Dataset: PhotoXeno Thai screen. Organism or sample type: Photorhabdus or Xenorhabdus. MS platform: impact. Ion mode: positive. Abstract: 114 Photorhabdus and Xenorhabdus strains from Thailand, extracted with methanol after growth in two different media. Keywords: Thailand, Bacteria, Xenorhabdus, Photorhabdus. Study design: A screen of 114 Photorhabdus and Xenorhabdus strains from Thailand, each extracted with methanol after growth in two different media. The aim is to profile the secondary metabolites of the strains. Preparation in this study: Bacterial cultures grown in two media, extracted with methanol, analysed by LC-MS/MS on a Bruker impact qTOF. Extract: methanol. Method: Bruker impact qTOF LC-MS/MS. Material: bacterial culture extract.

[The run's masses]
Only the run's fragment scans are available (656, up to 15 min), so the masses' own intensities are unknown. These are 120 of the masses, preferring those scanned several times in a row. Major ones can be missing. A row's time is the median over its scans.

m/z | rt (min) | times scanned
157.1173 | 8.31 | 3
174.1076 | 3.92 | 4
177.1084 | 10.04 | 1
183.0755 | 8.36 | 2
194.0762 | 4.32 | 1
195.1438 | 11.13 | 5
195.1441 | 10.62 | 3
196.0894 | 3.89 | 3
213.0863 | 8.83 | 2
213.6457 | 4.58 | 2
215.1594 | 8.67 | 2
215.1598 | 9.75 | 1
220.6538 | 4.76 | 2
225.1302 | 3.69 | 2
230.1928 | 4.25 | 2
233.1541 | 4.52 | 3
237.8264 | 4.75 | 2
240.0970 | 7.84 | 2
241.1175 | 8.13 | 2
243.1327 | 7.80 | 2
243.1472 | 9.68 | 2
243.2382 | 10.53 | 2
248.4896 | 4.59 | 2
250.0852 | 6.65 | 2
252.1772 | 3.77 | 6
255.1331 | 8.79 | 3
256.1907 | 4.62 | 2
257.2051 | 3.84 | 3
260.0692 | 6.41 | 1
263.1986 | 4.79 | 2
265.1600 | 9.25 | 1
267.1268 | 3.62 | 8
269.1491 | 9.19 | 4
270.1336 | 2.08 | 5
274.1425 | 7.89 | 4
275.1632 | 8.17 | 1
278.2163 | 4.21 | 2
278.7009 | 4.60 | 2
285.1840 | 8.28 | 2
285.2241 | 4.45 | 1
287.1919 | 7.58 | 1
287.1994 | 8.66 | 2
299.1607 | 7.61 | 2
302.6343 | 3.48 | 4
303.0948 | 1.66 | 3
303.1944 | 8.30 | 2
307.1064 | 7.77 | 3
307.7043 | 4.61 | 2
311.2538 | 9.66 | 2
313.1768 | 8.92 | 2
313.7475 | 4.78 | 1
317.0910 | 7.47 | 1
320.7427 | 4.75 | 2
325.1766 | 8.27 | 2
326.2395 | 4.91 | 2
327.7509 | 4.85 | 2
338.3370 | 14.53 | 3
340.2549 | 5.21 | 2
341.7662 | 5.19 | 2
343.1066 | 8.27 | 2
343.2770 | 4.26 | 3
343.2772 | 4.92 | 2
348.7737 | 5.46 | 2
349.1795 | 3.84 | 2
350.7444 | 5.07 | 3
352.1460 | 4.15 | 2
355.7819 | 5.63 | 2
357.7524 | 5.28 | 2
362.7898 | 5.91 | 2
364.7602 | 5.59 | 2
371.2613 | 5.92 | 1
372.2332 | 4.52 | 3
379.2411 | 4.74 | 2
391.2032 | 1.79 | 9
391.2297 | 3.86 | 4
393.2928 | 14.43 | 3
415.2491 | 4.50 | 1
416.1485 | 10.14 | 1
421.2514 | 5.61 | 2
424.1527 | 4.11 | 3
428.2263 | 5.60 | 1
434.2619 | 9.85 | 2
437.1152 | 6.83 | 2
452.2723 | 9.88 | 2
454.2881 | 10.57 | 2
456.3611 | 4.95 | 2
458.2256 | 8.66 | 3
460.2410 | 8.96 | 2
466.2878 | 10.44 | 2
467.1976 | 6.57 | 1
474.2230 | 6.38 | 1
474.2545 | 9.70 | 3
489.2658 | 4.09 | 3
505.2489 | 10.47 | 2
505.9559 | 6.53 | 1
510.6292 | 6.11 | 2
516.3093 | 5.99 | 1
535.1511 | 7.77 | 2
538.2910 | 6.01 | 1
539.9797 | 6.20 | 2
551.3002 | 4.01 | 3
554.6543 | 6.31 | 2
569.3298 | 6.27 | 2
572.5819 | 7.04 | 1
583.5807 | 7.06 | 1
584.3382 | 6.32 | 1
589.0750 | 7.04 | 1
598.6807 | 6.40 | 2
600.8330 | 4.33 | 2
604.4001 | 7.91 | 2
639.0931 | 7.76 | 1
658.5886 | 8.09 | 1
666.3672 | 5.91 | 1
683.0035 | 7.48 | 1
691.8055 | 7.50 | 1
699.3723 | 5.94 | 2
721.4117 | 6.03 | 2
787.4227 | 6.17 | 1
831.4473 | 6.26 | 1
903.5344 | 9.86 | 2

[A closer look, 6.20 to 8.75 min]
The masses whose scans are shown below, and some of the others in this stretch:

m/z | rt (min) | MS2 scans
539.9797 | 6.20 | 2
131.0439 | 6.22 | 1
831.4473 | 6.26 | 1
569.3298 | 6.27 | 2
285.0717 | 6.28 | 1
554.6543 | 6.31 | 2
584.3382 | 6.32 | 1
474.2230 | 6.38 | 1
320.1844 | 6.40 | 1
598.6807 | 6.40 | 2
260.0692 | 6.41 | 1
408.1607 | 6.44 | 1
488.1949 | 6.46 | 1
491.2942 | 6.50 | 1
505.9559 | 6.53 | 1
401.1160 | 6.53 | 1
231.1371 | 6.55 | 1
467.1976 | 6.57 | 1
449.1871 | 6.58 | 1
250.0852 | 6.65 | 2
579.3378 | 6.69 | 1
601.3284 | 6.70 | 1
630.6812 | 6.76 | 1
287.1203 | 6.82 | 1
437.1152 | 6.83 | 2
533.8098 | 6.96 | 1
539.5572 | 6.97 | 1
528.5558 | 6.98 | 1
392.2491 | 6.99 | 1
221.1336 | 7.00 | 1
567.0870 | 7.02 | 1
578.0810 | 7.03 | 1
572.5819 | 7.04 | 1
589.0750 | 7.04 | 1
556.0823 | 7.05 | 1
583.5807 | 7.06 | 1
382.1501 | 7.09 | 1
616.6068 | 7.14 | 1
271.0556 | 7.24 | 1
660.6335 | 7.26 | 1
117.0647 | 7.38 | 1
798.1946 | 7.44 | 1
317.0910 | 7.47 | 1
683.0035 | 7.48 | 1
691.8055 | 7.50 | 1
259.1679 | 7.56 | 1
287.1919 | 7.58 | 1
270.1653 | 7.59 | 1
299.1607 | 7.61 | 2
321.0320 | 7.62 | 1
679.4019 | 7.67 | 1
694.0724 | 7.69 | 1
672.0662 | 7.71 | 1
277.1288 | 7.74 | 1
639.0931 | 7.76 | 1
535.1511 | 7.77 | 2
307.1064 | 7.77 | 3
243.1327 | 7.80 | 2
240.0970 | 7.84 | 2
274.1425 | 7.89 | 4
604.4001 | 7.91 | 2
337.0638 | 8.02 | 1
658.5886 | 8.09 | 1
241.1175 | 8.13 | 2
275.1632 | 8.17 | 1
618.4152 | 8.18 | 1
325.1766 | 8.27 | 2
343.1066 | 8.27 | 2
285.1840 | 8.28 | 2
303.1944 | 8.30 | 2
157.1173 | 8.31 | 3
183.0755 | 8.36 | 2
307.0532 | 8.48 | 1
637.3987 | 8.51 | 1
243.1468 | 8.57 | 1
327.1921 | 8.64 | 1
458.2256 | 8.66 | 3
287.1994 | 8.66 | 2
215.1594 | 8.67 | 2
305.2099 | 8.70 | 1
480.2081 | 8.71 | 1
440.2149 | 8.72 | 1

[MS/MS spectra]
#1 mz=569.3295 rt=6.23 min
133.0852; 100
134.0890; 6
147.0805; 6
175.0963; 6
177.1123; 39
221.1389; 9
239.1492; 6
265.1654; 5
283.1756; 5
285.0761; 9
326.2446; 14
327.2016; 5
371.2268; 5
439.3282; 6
Candidate ion formulas, none certain: C30H49O10+, score 0.41.

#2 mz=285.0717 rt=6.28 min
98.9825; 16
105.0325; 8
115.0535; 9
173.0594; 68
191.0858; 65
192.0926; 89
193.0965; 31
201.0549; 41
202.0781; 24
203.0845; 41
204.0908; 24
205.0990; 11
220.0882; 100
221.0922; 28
Candidate ion formulas, none certain: C16H13O5+, score 0.74. Top candidate: [M+H]+ of C16H12O5. Assuming C16H13O5+: fragment formulas: 201.0549 C12H9O3+, 173.0594 C11H9O2+, 115.0535 C9H7+, 105.0325 C7H5O+.

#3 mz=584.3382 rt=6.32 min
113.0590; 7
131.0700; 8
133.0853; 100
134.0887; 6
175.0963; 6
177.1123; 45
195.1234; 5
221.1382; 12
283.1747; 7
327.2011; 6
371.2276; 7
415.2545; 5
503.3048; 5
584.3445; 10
Candidate ion formulas, none certain: C30H50NO10+, score 0.27.

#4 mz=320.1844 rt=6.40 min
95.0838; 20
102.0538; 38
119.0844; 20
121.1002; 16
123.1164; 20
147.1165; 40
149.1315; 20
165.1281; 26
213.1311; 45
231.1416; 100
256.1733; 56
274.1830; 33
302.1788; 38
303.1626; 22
Ion C15H30NO4S+, likely [M+H]+ of C15H29NO4S; structure open. (p = 0.81).
Possible structures for C15H29NO4S [M+H]+ (probability): NC(CCSCCCCCCCCCCC(=O)O)C(=O)O (in silico): 11% | NC(CSCCCCCCCCCCCC(=O)O)C(=O)O (in silico): 4% | none of these: 85%
Assigned peaks: 95.0838 C7H11+ | 102.0538 C4H8NO2+ | 119.0844 C9H11+ | 121.1002 C9H13+ | 123.1164 C9H15+ | 147.1165 C11H15+ | 149.1315 C11H17+ | 165.1281 C11H17O+ | 213.1311 C12H21OS+ | 231.1416 C12H23O2S+ loss of C3H7NO2 | 256.1733 C14H26NOS+ loss of CH2O2 + H2O | 274.1830 C14H28NO2S+ loss of CH2O2 | 302.1788 C15H28NO3S+ loss of H2O | 303.1626 C15H27O4S+ loss of NH3

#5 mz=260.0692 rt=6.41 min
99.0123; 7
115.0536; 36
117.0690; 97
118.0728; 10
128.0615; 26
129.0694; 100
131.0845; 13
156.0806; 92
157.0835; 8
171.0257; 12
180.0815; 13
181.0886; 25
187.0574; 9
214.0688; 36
Candidate ion formulas, none certain: C14H14NO2S+, score 0.30.

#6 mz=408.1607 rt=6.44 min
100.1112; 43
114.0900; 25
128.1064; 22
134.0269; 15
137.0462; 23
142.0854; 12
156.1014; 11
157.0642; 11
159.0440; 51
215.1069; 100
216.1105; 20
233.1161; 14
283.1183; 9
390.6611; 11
Best ion formula, uncertain: C20H26NO8+. (p = 0.71).
Possible structures for C20H25NO8 [M+H]+ (probability): CC(C)CC(NC(=O)C(O)C1OC(=O)CC1O)C1Cc2cccc(O)c2C(=O)O1 (in silico): 15% | none of these: 85%
Assigned peaks: 100.1112 C6H14N+ | 114.0900 C6H12NO+ | 128.1064 C7H14NO+ | 142.0854 C7H12NO2+ | 156.1014 C8H14NO2+ | 157.0642 C11H9O+ | 159.0440 C10H7O2+ | 215.1069 C14H15O2+ | 233.1161 C14H17O3+

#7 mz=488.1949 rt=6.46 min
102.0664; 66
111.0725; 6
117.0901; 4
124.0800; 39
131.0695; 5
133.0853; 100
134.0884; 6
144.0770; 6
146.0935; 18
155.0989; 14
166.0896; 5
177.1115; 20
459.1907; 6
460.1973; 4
Ion C22H31N3NaO8+, likely [M+Na]+ of C22H31N3O8; structure open. This ion alone may not settle the call. (p = 0.76).
Assigned peaks: 102.0664 C3H8N3O+ | 117.0901 C6H13O2+ | 131.0695 C6H11O3+ | 146.0935 C8H13NNa+ | 460.1973 C21H31N3NaO7+ loss of CO

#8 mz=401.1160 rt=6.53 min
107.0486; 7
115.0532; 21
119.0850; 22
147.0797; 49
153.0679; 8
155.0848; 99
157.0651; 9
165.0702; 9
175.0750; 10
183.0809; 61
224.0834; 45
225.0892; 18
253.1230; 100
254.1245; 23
Candidate ion formulas, none certain: C20H21N2O5S+, score 0.15.

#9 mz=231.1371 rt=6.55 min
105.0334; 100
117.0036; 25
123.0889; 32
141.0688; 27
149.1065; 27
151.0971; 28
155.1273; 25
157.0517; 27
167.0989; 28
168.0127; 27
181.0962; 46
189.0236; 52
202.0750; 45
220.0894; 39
Best ion formula, uncertain: C15H19O2+. Some main peaks are unassigned, so the spectrum may be mixed.

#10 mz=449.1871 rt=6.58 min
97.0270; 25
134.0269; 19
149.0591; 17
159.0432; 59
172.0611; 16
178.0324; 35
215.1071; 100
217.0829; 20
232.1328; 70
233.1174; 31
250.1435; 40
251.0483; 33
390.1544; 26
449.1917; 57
[M+H]+ of C22H28N2O8; a weak lead is CC(=O)NC1CC(=O)OC1C(O)C(=O)NC(CC(C)C)C1Cc2cccc(O)c2C(=O)O1 or something close to it. (p = 0.51).
Possible structures for C22H28N2O8 [M+H]+ (probability): CC(=O)NC1CC(=O)OC1C(O)C(=O)NC(CC(C)C)C1Cc2cccc(O)c2C(=O)O1: 42% | none of these: 58%
Assigned peaks: 97.0270 C5H5O2+ | 149.0591 C9H9O2+ | 159.0432 C10H7O2+ | 172.0611 C7H10NO4+ | 178.0324 C5H8NO6+ | 215.1071 C14H15O2+ | 232.1328 C14H18NO2+ | 233.1174 C14H17O3+ | 250.1435 C14H20NO3+ | 251.0483 C7H11N2O8+ | 390.1544 C20H24NO7+ loss of C2H5NO | 449.1917 C22H29N2O8+ precursor

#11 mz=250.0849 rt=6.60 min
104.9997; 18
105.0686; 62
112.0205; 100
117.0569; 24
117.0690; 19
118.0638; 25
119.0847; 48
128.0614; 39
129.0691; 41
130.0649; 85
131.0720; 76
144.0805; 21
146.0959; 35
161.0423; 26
Best ion formula, uncertain: C13H16NO2S+. A better scan would help confirm this. (p = 0.61).
Assigned peaks: 104.9997 C3H5O2S+ | 105.0686 C8H9+ | 112.0205 C5H6NS+ | 117.0690 C9H9+ | 118.0638 C8H8N+ | 119.0847 C9H11+ | 129.0691 C10H9+ | 130.0649 C9H8N+ | 144.0805 C10H10N+ | 146.0959 C10H12N+ | 161.0423 C10H9S+ loss of C3H7NO2

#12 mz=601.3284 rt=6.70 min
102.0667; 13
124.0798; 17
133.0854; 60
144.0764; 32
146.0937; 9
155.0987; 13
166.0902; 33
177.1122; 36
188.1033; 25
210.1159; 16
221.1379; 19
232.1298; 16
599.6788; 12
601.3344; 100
Candidate ion formulas, none certain: C27H54O12P+, score 0.22.

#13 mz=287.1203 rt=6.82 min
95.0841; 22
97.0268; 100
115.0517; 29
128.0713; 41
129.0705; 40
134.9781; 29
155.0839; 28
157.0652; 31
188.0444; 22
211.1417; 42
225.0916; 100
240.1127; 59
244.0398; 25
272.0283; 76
No annotation.

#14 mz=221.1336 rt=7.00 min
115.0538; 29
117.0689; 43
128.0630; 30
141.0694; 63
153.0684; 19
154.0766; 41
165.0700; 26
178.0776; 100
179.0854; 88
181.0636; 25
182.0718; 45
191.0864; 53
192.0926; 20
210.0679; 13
Precursor loses C3H6 to 179.0854, C4H8 to 165.0700. Candidate ion formulas, none certain: C17H17+, score 0.56. Assuming C17H17+: fragments: 191.0864 C15H11+, 179.0854 C14H11+, 165.0700 C13H9+, 153.0684 C12H9+, 141.0694 C11H9+, 117.0689 C9H9+, 115.0538 C9H7+.

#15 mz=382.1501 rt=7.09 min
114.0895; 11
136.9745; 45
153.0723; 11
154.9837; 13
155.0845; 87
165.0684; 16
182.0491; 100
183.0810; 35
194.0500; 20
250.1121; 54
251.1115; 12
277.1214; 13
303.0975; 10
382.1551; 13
[M+H]+ of C16H23N5O4S; best candidate, uncertain: CSc1nc(NCC=C(C)C)c2ncn(C3OC(CO)C(O)C3O)c2n1. A better scan would help confirm this. (p = 0.57).
Possible structures for C16H23N5O4S [M+H]+ (probability): CSc1nc(NCC=C(C)C)c2ncn(C3OC(CO)C(O)C3O)c2n1: 57% | none of these: 43%
Assigned peaks: 153.0723 C9H13S+ | 155.0845 C12H11+ | 250.1121 C11H16N5S+ | 277.1214 C11H21N2O4S+ | 382.1551 C16H24N5O4S+ precursor

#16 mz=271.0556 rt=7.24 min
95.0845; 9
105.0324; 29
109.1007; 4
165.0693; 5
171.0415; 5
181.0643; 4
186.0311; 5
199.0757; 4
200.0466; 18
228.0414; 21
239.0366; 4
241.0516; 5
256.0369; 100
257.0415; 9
Best ion formula, uncertain: C15H11O5+. A better scan would help confirm this. (p = 0.62).
Assigned peaks: 105.0324 C7H5O+ | 165.0693 C13H9+ | 171.0415 C11H7O2+ | 181.0643 C13H9O+ loss of C2H2O4 | 199.0757 C13H11O2+ loss of C2O3

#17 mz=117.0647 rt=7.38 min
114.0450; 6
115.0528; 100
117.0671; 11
Best ion formula, uncertain: C4H9N2O2+. Some main peaks are unassigned, so the spectrum may be mixed.

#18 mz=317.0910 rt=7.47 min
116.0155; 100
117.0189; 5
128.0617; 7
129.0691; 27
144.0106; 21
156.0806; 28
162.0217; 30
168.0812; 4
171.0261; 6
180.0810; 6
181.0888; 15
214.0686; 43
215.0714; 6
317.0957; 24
Candidate ion formulas, none certain: C9H22N2O6PS+, score 0.38.

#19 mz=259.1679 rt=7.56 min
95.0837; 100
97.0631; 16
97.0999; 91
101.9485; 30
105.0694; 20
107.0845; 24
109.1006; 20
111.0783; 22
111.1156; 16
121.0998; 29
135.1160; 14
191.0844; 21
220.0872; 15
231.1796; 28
Best ion formula, uncertain: C17H23O2+. A better scan would help confirm this. (p = 0.74).
Possible structures for C17H22O2 [M+H]+ (probability): 3,7-dimethylocta-1,6-dien-3-yl benzoate, C=CC(C)(CCC=C(C)C)OC(=O)c1ccccc1: 21% | none of these: 79%
Assigned peaks: 95.0837 C7H11+ | 97.0631 C6H9O+ | 97.0999 C7H13+ | 105.0694 C8H9+ | 107.0845 C8H11+ | 109.1006 C8H13+ | 111.0783 C7H11O+ | 111.1156 C8H15+ | 121.0998 C9H13+ | 135.1160 C10H15+

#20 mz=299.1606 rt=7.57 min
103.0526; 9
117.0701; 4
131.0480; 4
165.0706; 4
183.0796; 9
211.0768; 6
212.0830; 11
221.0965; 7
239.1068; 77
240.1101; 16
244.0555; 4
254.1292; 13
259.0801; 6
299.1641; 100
Likely calcium adduct ion: CaC13H27N2O3+. (p = 0.57)

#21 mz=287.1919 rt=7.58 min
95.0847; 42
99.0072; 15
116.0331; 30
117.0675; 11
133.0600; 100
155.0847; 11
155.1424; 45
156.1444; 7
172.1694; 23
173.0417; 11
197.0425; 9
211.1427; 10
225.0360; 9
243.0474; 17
Best ion formula, uncertain: C14H27N2O4+. A better scan would help confirm this. (p = 0.66).
Possible structures for C14H26N2O4 [M+H]+ (probability): Asn-C10:0, CCCCCCCCCC(=O)NC(CC(N)=O)C(=O)O (in silico): 7% | none of these: 93%
Assigned peaks: 95.0847 C7H11+ | 99.0072 C4H3O3+ | 116.0331 C4H6NO3+ | 117.0675 C9H9+ | 133.0600 C4H9N2O3+ | 155.0847 C12H11+ | 155.1424 C10H19O+ | 172.1694 C10H22NO+ | 211.1427 C11H19N2O2+ loss of C3H8O2

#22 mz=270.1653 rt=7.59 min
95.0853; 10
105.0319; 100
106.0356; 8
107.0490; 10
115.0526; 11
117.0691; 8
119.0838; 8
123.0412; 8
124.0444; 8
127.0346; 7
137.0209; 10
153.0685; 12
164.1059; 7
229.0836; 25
Candidate ion formulas, none certain: C14H24NO4+, score 0.09.

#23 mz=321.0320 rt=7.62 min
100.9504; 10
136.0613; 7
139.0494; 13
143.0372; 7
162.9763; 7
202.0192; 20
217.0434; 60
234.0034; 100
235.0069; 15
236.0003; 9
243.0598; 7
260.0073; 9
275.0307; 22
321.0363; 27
Ion C14H13N2O3S2+, likely [M+H]+ of C14H12N2O3S2; structure open. (p = 0.76).
Possible structures for C14H12N2O3S2 [M+H]+ (probability): COc1ccccc1-c1nc(C2=NC(C(=O)O)CS2)cs1 (in silico): 13% | none of these: 87%
Assigned peaks: 100.9504 C3HS2+ | 139.0494 C6H7N2O2+ | 234.0034 C11H8NOS2+ loss of C3H5NO2 | 243.0598 C13H11N2OS+ loss of CH2O2S | 275.0307 C13H11N2OS2+ loss of CH2O2 | 321.0363 C14H13N2O3S2+ precursor

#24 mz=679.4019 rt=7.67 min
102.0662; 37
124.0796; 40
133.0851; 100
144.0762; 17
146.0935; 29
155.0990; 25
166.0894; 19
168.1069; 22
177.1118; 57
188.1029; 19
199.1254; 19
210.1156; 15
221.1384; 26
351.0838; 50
[M+H]+ of C30H62O16; best candidate, uncertain: HO-PEG15-OH, OCCOCCOCCOCCOCCOCCOCCOCCOCCOCCOCCOCCOCCOCCOCCO. A better scan would help confirm this. (p = 0.55).
Possible structures for C30H62O16 [M+H]+ (probability): HO-PEG15-OH, OCCOCCOCCOCCOCCOCCOCCOCCOCCOCCOCCOCCOCCOCCOCCO: 55% | none of these: 45%
Assigned peaks: 221.1384 C10H21O5+

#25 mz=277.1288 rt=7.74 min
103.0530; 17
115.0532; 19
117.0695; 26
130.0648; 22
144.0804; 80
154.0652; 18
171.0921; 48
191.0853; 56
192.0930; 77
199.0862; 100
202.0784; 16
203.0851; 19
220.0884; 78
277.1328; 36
Likely calcium adduct ion: CaC11H25O5+. (p = 0.58)

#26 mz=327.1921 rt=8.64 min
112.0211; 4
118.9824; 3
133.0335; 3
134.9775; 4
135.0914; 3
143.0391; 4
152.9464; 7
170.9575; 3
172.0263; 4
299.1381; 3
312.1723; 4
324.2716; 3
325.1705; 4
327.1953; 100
Best ion formula, uncertain: C19H28NaO3+. This ion alone may not settle the call.

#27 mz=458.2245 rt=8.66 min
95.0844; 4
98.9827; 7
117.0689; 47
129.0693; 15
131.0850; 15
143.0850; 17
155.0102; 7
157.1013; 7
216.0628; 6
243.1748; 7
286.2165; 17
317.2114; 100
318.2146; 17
Fragments are those of a lysophosphatidylethanolamine. Mass fits LPE 17:5, C22H36NO7P, as [M+H]+. The chain is known only by its carbons and double bonds.
Assigned peaks: 95.0844 C7H11+ | 98.9827 H4O4P+ | 117.0689 C9H9+ | 129.0693 C10H9+ | 131.0850 C10H11+ | 143.0850 C11H11+ | 157.1013 C12H13+ | 243.1748 C17H23O+ | 286.2165 C19H28NO+ | 317.2114 C20H29O3+

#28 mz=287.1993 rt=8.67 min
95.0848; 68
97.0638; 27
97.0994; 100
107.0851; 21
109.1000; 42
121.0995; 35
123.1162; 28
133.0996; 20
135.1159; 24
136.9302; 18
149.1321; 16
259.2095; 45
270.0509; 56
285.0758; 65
Fragments with one fitting formula: 149.1321 C11H17+, 97.0994 C7H13+.

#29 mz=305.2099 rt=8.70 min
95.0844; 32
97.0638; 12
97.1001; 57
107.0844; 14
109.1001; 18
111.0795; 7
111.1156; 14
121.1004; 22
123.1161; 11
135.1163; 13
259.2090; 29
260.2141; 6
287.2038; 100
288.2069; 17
Best ion formula, uncertain: C19H29O3+. A better scan would help confirm this. (p = 0.80).
Assigned peaks: 95.0844 C7H11+ | 97.0638 C6H9O+ | 97.1001 C7H13+ | 107.0844 C8H11+ | 109.1001 C8H13+ | 111.0795 C7H11O+ | 111.1156 C8H15+ | 121.1004 C9H13+ | 123.1161 C9H15+ | 135.1163 C10H15+

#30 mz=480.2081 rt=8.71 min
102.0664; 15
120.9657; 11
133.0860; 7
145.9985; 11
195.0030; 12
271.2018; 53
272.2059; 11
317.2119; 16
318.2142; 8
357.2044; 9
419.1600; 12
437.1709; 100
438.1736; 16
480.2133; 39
Appears at about the same time as scan 27, and the two masses fit one molecule, C22H36NO7P, as [M+H]+ there and [M+Na]+ here. That would make the ion C22H36NNaO7P+.
Assigned peaks: 317.2119 C20H29O3+ | 419.1600 C20H29NaO6P+ loss of C2H7NO | 437.1709 C20H31NaO7P+ loss of C2H5N | 480.2133 C22H36NNaO7P+ precursor

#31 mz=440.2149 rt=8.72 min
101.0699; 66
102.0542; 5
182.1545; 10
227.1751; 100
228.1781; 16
Best ion formula, uncertain: C22H35NO6P+. This ion alone may not settle the call. Some main peaks are unassigned, so the spectrum may be mixed.

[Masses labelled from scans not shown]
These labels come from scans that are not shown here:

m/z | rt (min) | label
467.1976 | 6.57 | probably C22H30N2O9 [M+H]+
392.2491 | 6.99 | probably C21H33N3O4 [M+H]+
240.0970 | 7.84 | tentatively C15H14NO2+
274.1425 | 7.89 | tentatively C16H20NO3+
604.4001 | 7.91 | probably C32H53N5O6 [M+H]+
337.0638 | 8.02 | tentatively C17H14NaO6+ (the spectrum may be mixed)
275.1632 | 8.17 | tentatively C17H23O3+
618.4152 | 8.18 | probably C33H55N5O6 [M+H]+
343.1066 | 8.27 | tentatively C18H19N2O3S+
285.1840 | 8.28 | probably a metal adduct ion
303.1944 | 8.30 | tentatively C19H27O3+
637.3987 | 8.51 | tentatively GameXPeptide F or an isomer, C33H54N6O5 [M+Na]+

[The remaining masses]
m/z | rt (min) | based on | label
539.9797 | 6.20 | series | likely a PEG-type polymer or detergent, in a series 44.026 Da apart in neutral mass
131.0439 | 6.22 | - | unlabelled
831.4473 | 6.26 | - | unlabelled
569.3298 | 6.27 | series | likely a PEG-type polymer or detergent, in a series 44.026 Da apart in neutral mass
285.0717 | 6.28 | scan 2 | unlabelled
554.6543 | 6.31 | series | likely a PEG-type polymer or detergent, in a series 44.026 Da apart in neutral mass
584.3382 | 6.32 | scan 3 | unlabelled
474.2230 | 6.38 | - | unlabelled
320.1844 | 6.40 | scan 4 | probably C15H29NO4S [M+H]+
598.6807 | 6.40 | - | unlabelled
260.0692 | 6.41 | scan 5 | unlabelled
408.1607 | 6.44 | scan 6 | tentatively C20H26NO8+
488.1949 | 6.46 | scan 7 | probably C22H31N3O8 [M+Na]+
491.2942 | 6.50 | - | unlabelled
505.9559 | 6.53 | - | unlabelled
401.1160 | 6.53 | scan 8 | unlabelled
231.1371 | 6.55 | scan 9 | tentatively C15H19O2+ (the spectrum may be mixed)
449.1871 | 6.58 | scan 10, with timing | tentatively CC(=O)NC1CC(=O)OC1C(O)C(=O)NC(CC(C)C)C1Cc2cccc(O)c2C(=O)O1 or an isomer, C22H28N2O8 [M+H]+, though it may just be [M+H-H2O]+ of the molecule that gives 467.1976 (C22H30N2O9)
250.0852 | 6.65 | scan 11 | tentatively C13H16NO2S+
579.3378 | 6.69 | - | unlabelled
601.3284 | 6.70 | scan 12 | unlabelled
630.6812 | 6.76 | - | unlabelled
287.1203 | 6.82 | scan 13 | unlabelled
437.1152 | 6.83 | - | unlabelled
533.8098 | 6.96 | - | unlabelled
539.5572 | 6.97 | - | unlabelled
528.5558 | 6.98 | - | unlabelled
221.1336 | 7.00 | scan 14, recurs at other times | unlabelled (perhaps background, or a peak's tail)
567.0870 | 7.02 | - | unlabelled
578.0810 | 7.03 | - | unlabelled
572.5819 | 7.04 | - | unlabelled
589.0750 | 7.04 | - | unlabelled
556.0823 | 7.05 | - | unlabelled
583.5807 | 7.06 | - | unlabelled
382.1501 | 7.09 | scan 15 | tentatively CSc1nc(NCC=C(C)C)c2ncn(C3OC(CO)C(O)C3O)c2n1, C16H23N5O4S [M+H]+
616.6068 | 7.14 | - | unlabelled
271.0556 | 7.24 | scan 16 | tentatively C15H11O5+
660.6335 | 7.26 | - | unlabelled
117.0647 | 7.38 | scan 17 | tentatively C4H9N2O2+ (the spectrum may be mixed)
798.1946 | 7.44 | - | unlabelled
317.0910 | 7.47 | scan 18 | unlabelled
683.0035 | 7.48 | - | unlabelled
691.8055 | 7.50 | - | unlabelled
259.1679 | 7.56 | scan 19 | tentatively C17H23O2+
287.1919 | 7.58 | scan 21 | tentatively C14H27N2O4+
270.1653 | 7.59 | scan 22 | unlabelled
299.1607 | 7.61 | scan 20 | probably a calcium adduct ion
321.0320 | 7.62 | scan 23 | probably C14H12N2O3S2 [M+H]+
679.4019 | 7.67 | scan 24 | tentatively HO-PEG15-OH, C30H62O16 [M+H]+, usually a lab contaminant
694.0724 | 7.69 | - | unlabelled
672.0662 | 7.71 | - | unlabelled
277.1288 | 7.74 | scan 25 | probably a calcium adduct ion
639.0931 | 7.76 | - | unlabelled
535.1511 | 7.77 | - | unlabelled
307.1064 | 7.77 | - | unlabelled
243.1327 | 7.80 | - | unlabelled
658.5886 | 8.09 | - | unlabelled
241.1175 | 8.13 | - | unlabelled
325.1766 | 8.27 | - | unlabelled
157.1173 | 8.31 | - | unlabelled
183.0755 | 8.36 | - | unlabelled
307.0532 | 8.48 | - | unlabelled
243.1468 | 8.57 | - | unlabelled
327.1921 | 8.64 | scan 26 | tentatively C19H28NaO3+
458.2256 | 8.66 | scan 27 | LPE 17:5, C22H36NO7P [M+H]+
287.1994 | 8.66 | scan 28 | unlabelled
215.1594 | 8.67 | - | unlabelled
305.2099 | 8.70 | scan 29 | tentatively C19H29O3+
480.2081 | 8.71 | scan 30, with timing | probably [M+Na]+ of the molecule that gives 458.2256 (LPE 17:5)
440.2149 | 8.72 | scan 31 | tentatively C22H35NO6P+ (the spectrum may be mixed)

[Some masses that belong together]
- At 8.66 min, 2 masses probably come from one molecule, LPE 17:5 (C22H36NO7P): 458.2256 [M+H]+ and 480.2081 [M+Na]+.